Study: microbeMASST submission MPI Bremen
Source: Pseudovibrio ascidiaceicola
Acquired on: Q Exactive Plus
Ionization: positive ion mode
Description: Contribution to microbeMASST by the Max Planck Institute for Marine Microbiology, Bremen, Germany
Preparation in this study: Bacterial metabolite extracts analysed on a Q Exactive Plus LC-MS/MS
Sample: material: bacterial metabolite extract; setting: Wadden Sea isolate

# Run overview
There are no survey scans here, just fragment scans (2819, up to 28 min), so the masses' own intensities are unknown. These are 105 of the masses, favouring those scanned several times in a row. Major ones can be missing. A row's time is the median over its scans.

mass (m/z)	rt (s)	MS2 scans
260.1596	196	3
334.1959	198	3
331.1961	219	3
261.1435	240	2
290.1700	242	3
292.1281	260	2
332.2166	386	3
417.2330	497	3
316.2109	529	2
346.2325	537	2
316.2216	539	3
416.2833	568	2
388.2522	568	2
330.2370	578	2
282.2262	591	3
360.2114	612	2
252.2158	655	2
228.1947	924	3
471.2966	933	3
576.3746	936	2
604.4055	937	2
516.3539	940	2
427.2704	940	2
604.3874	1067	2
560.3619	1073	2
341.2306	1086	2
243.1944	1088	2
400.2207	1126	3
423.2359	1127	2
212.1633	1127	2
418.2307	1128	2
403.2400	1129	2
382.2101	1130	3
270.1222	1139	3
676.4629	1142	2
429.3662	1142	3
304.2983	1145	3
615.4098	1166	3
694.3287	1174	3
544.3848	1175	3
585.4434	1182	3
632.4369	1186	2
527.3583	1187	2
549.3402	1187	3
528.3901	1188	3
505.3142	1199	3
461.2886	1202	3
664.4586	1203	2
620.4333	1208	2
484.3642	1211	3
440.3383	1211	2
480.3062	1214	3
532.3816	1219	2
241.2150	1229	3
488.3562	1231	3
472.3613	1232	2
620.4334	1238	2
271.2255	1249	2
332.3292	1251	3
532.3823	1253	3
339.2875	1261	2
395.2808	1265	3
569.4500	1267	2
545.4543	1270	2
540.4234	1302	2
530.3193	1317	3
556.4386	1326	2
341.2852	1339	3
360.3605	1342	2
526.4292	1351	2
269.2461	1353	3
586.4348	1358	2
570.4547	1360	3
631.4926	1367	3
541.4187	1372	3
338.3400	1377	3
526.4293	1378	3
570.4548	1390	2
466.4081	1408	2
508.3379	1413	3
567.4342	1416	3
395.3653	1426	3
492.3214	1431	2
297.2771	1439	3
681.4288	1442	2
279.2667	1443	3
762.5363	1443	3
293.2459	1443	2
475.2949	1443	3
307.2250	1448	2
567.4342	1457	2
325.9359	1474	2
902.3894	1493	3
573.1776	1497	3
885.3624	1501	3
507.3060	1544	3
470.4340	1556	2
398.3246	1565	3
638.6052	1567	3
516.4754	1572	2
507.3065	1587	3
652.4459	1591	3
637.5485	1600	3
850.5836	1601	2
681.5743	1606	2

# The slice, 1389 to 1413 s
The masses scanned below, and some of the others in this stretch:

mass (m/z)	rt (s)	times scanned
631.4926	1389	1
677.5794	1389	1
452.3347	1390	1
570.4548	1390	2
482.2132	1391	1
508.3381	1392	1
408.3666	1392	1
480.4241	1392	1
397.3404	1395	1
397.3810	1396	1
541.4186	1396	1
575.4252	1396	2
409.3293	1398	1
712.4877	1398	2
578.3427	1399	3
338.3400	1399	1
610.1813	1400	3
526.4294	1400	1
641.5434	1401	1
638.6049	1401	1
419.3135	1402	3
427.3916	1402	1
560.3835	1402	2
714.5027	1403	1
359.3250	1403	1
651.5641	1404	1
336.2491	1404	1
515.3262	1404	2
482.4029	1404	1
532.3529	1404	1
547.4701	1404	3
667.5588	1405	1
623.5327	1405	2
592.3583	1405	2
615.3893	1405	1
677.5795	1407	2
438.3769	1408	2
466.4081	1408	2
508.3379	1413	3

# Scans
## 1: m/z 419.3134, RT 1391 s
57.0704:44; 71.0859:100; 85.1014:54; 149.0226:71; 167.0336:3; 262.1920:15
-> Candidate ion formulas, none certain: C26H43O4+ 0.89. If C26H43O4+: fragment formulas: 149.0226 C8H5O3+, 85.1014 C6H13+, 71.0859 C5H11+, 57.0704 C4H9+. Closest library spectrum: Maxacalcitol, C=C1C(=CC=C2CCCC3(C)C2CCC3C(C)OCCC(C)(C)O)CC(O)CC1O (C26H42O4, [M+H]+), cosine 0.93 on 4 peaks; too weak to name it.

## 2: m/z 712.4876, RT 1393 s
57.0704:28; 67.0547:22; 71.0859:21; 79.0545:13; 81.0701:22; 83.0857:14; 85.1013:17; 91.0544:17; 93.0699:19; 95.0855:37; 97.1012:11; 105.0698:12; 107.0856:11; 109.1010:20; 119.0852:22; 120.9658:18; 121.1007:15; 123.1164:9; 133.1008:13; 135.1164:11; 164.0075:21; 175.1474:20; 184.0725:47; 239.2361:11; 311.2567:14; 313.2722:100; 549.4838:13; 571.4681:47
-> Best ion formula, uncertain: C39H71NO8P+. Class: Glycerophospholipids.
Peak assignments:
- 57.0704 C4H9+
- 67.0547 C5H7+
- 71.0859 C5H11+
- 79.0545 C6H7+
- 81.0701 C6H9+
- 83.0857 C6H11+
- 85.1013 C6H13+
- 91.0544 C7H7+
- 93.0699 C7H9+
- 95.0855 C7H11+
- 97.1012 C7H13+
- 105.0698 C8H9+
- 107.0856 C8H11+
- 109.1010 C8H13+
- 119.0852 C9H11+
- 121.1007 C9H13+
- 123.1164 C9H15+
- 133.1008 C10H13+
- 135.1164 C10H15+
- 175.1474 C13H19+
- 184.0725 C5H15NO4P+
- 239.2361 C16H31O+
- 311.2567 C19H35O3+
- 313.2722 C19H37O3+

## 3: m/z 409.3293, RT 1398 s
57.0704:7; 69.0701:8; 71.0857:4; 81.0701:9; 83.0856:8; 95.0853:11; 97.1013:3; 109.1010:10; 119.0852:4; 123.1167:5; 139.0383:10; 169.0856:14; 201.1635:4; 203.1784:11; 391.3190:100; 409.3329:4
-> Likely formula C25H44O4 ([M+H]+, ion C25H45O4+).
Peak assignments:
- 57.0704 C4H9+
- 69.0701 C5H9+
- 81.0701 C6H9+
- 83.0856 C6H11+
- 95.0853 C7H11+
- 109.1010 C8H13+
- 119.0852 C9H11+
- 123.1167 C9H15+
- 139.0383 C7H7O3+
- 169.0856 C9H13O3+
- 203.1784 C15H23+
- 391.3190 C25H43O3+
- 409.3329 C25H45O4+ precursor

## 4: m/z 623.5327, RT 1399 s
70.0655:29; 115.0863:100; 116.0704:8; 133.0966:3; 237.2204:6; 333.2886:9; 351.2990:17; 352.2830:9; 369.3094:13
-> Likely formula C37H70N2O5 ([M+H]+, ion C37H71N2O5+). Class: Carboxylic acids and derivatives.
Peak assignments:
- 70.0655 C4H8N+
- 115.0863 C5H11N2O+
- 116.0704 C5H10NO2+
- 237.2204 C16H29O+
- 333.2886 C21H37N2O+
- 351.2990 C21H39N2O2+
- 352.2830 C21H38NO3+
- 369.3094 C21H41N2O3+
Possible structures for C37H70N2O5 [M+H]+ (probability):
- CCCCCCC=CCCCCCCCC(=O)OC(CCCCCCCCCCCCC)CC(=O)NC(CCCN)C(=O)O (in silico) 0.12
- CCCCCCC=CCCCCCCCC(=O)OC(CCCCCCCC)CCCCCCC(=O)NC(CCCN)C(=O)O 0.10
- CCCCCCC=CCCCCCCCC(=O)OC(CCCCCCC)CCCCCCCC(=O)NC(CCCN)C(=O)O (in silico) 0.03
- none of these 0.75

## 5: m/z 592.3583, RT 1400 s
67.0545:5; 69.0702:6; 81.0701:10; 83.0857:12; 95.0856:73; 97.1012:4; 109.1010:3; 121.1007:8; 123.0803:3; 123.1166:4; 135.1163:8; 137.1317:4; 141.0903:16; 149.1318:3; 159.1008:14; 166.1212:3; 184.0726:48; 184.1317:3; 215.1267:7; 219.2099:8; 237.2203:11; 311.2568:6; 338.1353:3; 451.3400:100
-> Composition C29H55NO9P+; not identified further. Class: Glycerophospholipids.
Peak assignments:
- 67.0545 C5H7+
- 69.0702 C5H9+
- 81.0701 C6H9+
- 83.0857 C6H11+
- 95.0856 C7H11+
- 97.1012 C7H13+
- 121.1007 C9H13+
- 123.1166 C9H15+
- 135.1163 C10H15+
- 141.0903 C8H13O2+
- 159.1008 C8H15O3+
- 184.0726 C5H15NO4P+
- 215.1267 C11H19O4+
- 219.2099 C16H27+
- 237.2203 C16H29O+
- 311.2568 C19H35O3+
- 451.3400 C27H47O5+

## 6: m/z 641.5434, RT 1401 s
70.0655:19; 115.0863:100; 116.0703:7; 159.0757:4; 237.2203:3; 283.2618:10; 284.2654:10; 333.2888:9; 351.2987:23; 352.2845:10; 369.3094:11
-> Likely formula C37H72N2O6 ([M+H]+, ion C37H73N2O6+). Class: Carboxylic acids and derivatives.
Peak assignments:
- 70.0655 C4H8N+
- 115.0863 C5H11N2O+
- 116.0703 C5H10NO2+
- 283.2618 C18H35O2+
- 333.2888 C21H37N2O+
- 351.2987 C21H39N2O2+
- 352.2845 C21H38NO3+
- 369.3094 C21H41N2O3+
Possible structures for C37H72N2O6 [M+H]+ (probability):
- CCCCCCCCCCCCCC(O)CC(=O)OC(CCCCCCCCCCCCC)CC(=O)NC(CCCN)C(=O)O (in silico) 0.12
- CC(C)CCCCCCCCCCC(O)CC(=O)OC(CCCCCCCCCCC(C)C)CC(=O)NC(CCCN)C(=O)O (in silico) 0.05
- none of these 0.83

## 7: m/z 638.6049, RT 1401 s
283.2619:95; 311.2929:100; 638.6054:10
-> Composition C40H80NO4+; not identified further.
Peak assignments:
- 283.2619 C18H35O2+
- 311.2929 C20H39O2+
- 638.6054 C40H80NO4+ precursor

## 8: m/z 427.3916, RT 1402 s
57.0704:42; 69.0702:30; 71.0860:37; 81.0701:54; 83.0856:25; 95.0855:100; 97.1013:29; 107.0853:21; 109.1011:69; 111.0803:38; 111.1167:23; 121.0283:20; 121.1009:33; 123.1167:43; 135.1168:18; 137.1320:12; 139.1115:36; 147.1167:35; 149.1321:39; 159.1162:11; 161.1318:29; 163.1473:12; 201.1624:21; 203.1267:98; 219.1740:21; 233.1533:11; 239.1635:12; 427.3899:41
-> Composition C30H51O+; not identified further.
Peak assignments:
- 57.0704 C4H9+
- 69.0702 C5H9+
- 71.0860 C5H11+
- 81.0701 C6H9+
- 83.0856 C6H11+
- 95.0855 C7H11+
- 97.1013 C7H13+
- 107.0853 C8H11+
- 109.1011 C8H13+
- 111.0803 C7H11O+
- 111.1167 C8H15+
- 121.1009 C9H13+
- 123.1167 C9H15+
- 135.1168 C10H15+
- 137.1320 C10H17+
- 139.1115 C9H15O+
- 147.1167 C11H15+
- 149.1321 C11H17+
- 159.1162 C12H15+
- 161.1318 C12H17+
- 163.1473 C12H19+
- 201.1624 C15H21+
- 219.1740 C15H23O+
- 427.3899 C30H51O+ precursor

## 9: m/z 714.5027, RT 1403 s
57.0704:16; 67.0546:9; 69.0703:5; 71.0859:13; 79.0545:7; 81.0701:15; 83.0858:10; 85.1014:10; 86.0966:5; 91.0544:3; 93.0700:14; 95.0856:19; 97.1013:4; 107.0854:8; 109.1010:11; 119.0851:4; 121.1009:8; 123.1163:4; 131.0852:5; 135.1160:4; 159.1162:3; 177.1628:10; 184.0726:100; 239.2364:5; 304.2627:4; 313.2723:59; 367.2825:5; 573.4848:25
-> Composition C39H73NO8P+; not identified further. Class: Glycerophospholipids.
Peak assignments:
- 57.0704 C4H9+
- 67.0546 C5H7+
- 69.0703 C5H9+
- 71.0859 C5H11+
- 79.0545 C6H7+
- 81.0701 C6H9+
- 83.0858 C6H11+
- 85.1014 C6H13+
- 86.0966 C5H12N+
- 93.0700 C7H9+
- 95.0856 C7H11+
- 97.1013 C7H13+
- 107.0854 C8H11+
- 109.1010 C8H13+
- 121.1009 C9H13+
- 123.1163 C9H15+
- 131.0852 C10H11+
- 135.1160 C10H15+
- 177.1628 C13H21+
- 184.0726 C5H15NO4P+
- 239.2364 C16H31O+
- 313.2723 C19H37O3+
- 367.2825 C22H39O4+
- 573.4848 C37H65O4+

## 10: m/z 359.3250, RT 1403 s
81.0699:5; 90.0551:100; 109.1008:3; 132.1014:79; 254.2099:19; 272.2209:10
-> Likely formula C20H39NO3 ([M+NH4]+, ion C20H43N2O3+). Class: Carboxylic acids and derivatives.
Peak assignments:
- 81.0699 C6H9+
- 90.0551 C3H8NO2+
- 132.1014 C6H14NO2+
- 272.2209 C15H30NO3+

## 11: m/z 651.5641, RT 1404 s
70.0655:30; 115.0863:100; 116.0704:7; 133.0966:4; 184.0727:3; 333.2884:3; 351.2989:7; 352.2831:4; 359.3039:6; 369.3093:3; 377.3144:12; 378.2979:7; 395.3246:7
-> Likely formula C39H74N2O5 ([M+H]+, ion C39H75N2O5+). Class: Carboxylic acids and derivatives.
Peak assignments:
- 70.0655 C4H8N+
- 115.0863 C5H11N2O+
- 116.0704 C5H10NO2+
- 133.0966 C5H13N2O2+
- 351.2989 C21H39N2O2+
- 377.3144 C23H41N2O2+
- 395.3246 C23H43N2O3+
Possible structures for C39H74N2O5 [M+H]+ (probability):
- CCCCCCC=CCCCCCCCC(CC(=O)NC(CCCN)C(=O)O)OC(=O)CCCCCCCCCCCCCCC (in silico) 0.13
- CCCCCCCCC=CC(CCCCCCC(=O)NC(CCCN)C(=O)O)OC(=O)CCCCCCCCCCCCCCC 0.06
- none of these 0.81

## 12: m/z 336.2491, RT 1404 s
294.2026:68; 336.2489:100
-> Best ion formula, uncertain: C18H35NNaO3+. This scan alone may not settle the call.
Peak assignments:
- 294.2026 C15H29NNaO3+
- 336.2489 C18H35NNaO3+ precursor
Possible structures for C18H35NO3 [M+Na]+ (probability):
- N-palmitoylglycine, CCCCCCCCCCCCCCCC(=O)NCC(=O)O 0.22
- propan-2-yl 2-[dodecanoyl(methyl)amino]acetate, CCCCCCCCCCCC(=O)N(C)CC(=O)OC(C)C 0.03
- none of these 0.75

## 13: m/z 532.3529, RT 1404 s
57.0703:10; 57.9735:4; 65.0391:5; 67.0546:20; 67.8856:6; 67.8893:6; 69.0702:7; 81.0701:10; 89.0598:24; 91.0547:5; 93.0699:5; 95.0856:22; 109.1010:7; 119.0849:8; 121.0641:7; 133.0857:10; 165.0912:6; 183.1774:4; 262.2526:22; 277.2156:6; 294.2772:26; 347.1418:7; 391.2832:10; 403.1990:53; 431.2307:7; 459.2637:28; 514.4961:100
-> Best ion formula, uncertain: C31H51NO4P+. Another ion of the same compound would help confirm this.

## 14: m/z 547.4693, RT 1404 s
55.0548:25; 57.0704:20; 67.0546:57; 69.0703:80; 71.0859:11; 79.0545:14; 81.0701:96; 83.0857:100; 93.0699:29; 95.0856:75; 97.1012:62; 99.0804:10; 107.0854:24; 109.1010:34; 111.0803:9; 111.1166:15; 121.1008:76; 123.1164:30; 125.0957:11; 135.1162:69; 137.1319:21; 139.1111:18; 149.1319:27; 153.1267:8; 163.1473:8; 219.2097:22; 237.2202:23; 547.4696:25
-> Composition C35H63O4+; not identified further. Class: Glycerolipids.
Peak assignments:
- 55.0548 C4H7+
- 57.0704 C4H9+
- 67.0546 C5H7+
- 69.0703 C5H9+
- 71.0859 C5H11+
- 79.0545 C6H7+
- 81.0701 C6H9+
- 83.0857 C6H11+
- 93.0699 C7H9+
- 95.0856 C7H11+
- 97.1012 C7H13+
- 99.0804 C6H11O+
- 107.0854 C8H11+
- 109.1010 C8H13+
- 111.0803 C7H11O+
- 111.1166 C8H15+
- 121.1008 C9H13+
- 123.1164 C9H15+
- 125.0957 C8H13O+
- 135.1162 C10H15+
- 137.1319 C10H17+
- 139.1111 C9H15O+
- 149.1319 C11H17+
- 153.1267 C10H17O+
- 163.1473 C12H19+
- 219.2097 C16H27+
- 237.2202 C16H29O+
- 547.4696 C35H63O4+ precursor

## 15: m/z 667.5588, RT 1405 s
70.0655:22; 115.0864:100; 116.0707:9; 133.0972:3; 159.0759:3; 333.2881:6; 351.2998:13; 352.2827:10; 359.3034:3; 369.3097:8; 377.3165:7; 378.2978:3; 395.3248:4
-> Likely formula C39H74N2O6 ([M+H]+, ion C39H75N2O6+). Class: Carboxylic acids and derivatives.
Peak assignments:
- 70.0655 C4H8N+
- 115.0864 C5H11N2O+
- 116.0707 C5H10NO2+
- 333.2881 C21H37N2O+
- 351.2998 C21H39N2O2+
- 352.2827 C21H38NO3+
- 369.3097 C21H41N2O3+
- 377.3165 C23H41N2O2+
- 395.3248 C23H43N2O3+
Possible structures for C39H74N2O6 [M+H]+ (probability):
- CCCCCCC=CCCCCCCCC(O)CC(=O)OC(CCCCCCCCCCCCC)CC(=O)NC(CCCN)C(=O)O (in silico) 0.11
- none of these 0.89

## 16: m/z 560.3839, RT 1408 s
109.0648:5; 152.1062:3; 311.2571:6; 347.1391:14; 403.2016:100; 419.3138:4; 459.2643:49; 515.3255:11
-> Candidate ion formulas, none certain: C33H55NO4P+ 0.30. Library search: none.

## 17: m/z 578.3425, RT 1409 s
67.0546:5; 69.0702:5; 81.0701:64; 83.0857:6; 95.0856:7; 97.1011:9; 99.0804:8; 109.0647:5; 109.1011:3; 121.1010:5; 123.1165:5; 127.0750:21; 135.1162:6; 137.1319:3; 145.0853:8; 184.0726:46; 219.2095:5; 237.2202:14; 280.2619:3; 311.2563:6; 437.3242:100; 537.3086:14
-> Composition C28H53NO9P+; not identified further. Class: Glycerophospholipids.
Peak assignments:
- 67.0546 C5H7+
- 69.0702 C5H9+
- 81.0701 C6H9+
- 83.0857 C6H11+
- 95.0856 C7H11+
- 97.1011 C7H13+
- 99.0804 C6H11O+
- 109.0647 C7H9O+
- 121.1010 C9H13+
- 123.1165 C9H15+
- 127.0750 C7H11O2+
- 135.1162 C10H15+
- 145.0853 C7H13O3+
- 184.0726 C5H15NO4P+
- 219.2095 C16H27+
- 237.2202 C16H29O+
- 311.2563 C19H35O3+
- 437.3242 C26H45O5+

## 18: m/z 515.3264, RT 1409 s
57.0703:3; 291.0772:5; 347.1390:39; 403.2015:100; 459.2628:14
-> Likely formula C31H47O4P ([M+H]+, ion C31H48O4P+).
Peak assignments:
- 291.0772 C15H16O4P+
- 347.1390 C19H24O4P+
- 403.2015 C23H32O4P+

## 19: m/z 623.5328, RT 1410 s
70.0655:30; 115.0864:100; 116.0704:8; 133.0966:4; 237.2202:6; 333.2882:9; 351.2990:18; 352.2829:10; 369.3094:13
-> Likely formula C37H70N2O5 ([M+H]+, ion C37H71N2O5+). Class: Carboxylic acids and derivatives.
Peak assignments:
- 70.0655 C4H8N+
- 115.0864 C5H11N2O+
- 116.0704 C5H10NO2+
- 133.0966 C5H13N2O2+
- 237.2202 C16H29O+
- 333.2882 C21H37N2O+
- 351.2990 C21H39N2O2+
- 352.2829 C21H38NO3+
- 369.3094 C21H41N2O3+
Possible structures for C37H70N2O5 [M+H]+ (probability):
- CCCCCCC=CCCCCCCCC(=O)OC(CCCCCCCCCCCCC)CC(=O)NC(CCCN)C(=O)O (in silico) 0.12
- CCCCCCC=CCCCCCCCC(=O)OC(CCCCCCCC)CCCCCCC(=O)NC(CCCN)C(=O)O 0.10
- CCCCCCC=CCCCCCCCC(=O)OC(CCCCCCC)CCCCCCCC(=O)NC(CCCN)C(=O)O (in silico) 0.03
- none of these 0.75

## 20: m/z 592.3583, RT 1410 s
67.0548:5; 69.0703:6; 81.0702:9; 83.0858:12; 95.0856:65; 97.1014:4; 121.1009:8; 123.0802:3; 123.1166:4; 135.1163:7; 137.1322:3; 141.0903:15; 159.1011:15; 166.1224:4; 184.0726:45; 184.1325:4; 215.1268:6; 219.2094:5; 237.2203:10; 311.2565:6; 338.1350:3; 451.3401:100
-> Composition C29H55NO9P+; not identified further. Class: Glycerophospholipids.
Peak assignments:
- 67.0548 C5H7+
- 69.0703 C5H9+
- 81.0702 C6H9+
- 83.0858 C6H11+
- 95.0856 C7H11+
- 97.1014 C7H13+
- 121.1009 C9H13+
- 123.1166 C9H15+
- 135.1163 C10H15+
- 141.0903 C8H13O2+
- 159.1011 C8H15O3+
- 166.1224 C10H16NO+
- 184.0726 C5H15NO4P+
- 184.1325 C10H18NO2+
- 215.1268 C11H19O4+
- 219.2094 C16H27+
- 237.2203 C16H29O+
- 311.2565 C19H35O3+
- 451.3401 C27H47O5+

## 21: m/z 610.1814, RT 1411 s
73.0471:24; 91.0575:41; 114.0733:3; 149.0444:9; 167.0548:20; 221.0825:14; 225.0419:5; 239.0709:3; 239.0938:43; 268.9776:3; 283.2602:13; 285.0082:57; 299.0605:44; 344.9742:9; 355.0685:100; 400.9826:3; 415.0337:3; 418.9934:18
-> Likely siloxane background ion.

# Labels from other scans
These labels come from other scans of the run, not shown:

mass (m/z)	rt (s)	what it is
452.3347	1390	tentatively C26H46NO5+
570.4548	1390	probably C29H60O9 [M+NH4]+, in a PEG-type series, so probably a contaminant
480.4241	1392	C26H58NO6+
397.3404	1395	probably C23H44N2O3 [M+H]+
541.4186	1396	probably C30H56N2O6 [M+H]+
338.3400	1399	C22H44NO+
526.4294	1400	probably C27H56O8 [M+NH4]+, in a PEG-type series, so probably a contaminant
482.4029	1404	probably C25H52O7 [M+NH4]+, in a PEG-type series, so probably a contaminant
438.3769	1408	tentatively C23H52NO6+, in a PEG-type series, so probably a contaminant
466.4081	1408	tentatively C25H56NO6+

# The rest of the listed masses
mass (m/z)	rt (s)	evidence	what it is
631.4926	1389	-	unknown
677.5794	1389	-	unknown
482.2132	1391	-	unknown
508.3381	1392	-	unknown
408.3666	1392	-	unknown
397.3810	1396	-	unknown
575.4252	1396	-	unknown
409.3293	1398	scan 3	probably C25H44O4 [M+H]+
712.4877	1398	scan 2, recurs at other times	tentatively C39H71NO8P+ (perhaps background, or a peak's tail)
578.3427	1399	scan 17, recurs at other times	C28H53NO9P+ (perhaps background, or a peak's tail)
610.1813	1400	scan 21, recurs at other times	probably a siloxane background ion (perhaps background, or a peak's tail)
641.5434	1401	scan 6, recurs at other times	probably C37H72N2O6 [M+H]+ (perhaps background, or a peak's tail)
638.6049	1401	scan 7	C40H80NO4+
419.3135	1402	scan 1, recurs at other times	unknown (perhaps background, or a peak's tail)
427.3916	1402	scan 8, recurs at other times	C30H51O+ (perhaps background, or a peak's tail)
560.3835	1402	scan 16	unknown
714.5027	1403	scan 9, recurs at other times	C39H73NO8P+ (perhaps background, or a peak's tail)
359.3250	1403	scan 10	probably C20H39NO3 [M+NH4]+
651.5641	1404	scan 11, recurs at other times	probably C39H74N2O5 [M+H]+ (perhaps background, or a peak's tail)
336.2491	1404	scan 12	tentatively C18H35NNaO3+
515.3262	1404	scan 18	probably C31H47O4P [M+H]+
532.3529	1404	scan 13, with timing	probably [M+NH4]+ of the molecule that gives 515.3262 (C31H47O4P)
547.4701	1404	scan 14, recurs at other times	C35H63O4+ (perhaps background, or a peak's tail)
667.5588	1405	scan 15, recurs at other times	probably C39H74N2O6 [M+H]+ (perhaps background, or a peak's tail)
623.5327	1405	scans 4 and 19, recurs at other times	probably C37H70N2O5 [M+H]+ (perhaps background, or a peak's tail)
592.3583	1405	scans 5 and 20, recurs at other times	C29H55NO9P+ (perhaps background, or a peak's tail)
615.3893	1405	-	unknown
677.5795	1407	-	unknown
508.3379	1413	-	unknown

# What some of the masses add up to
- At 1404 s, 2 masses probably come from one molecule, C31H47O4P: 515.3262 [M+H]+ and 532.3529 [M+NH4]+.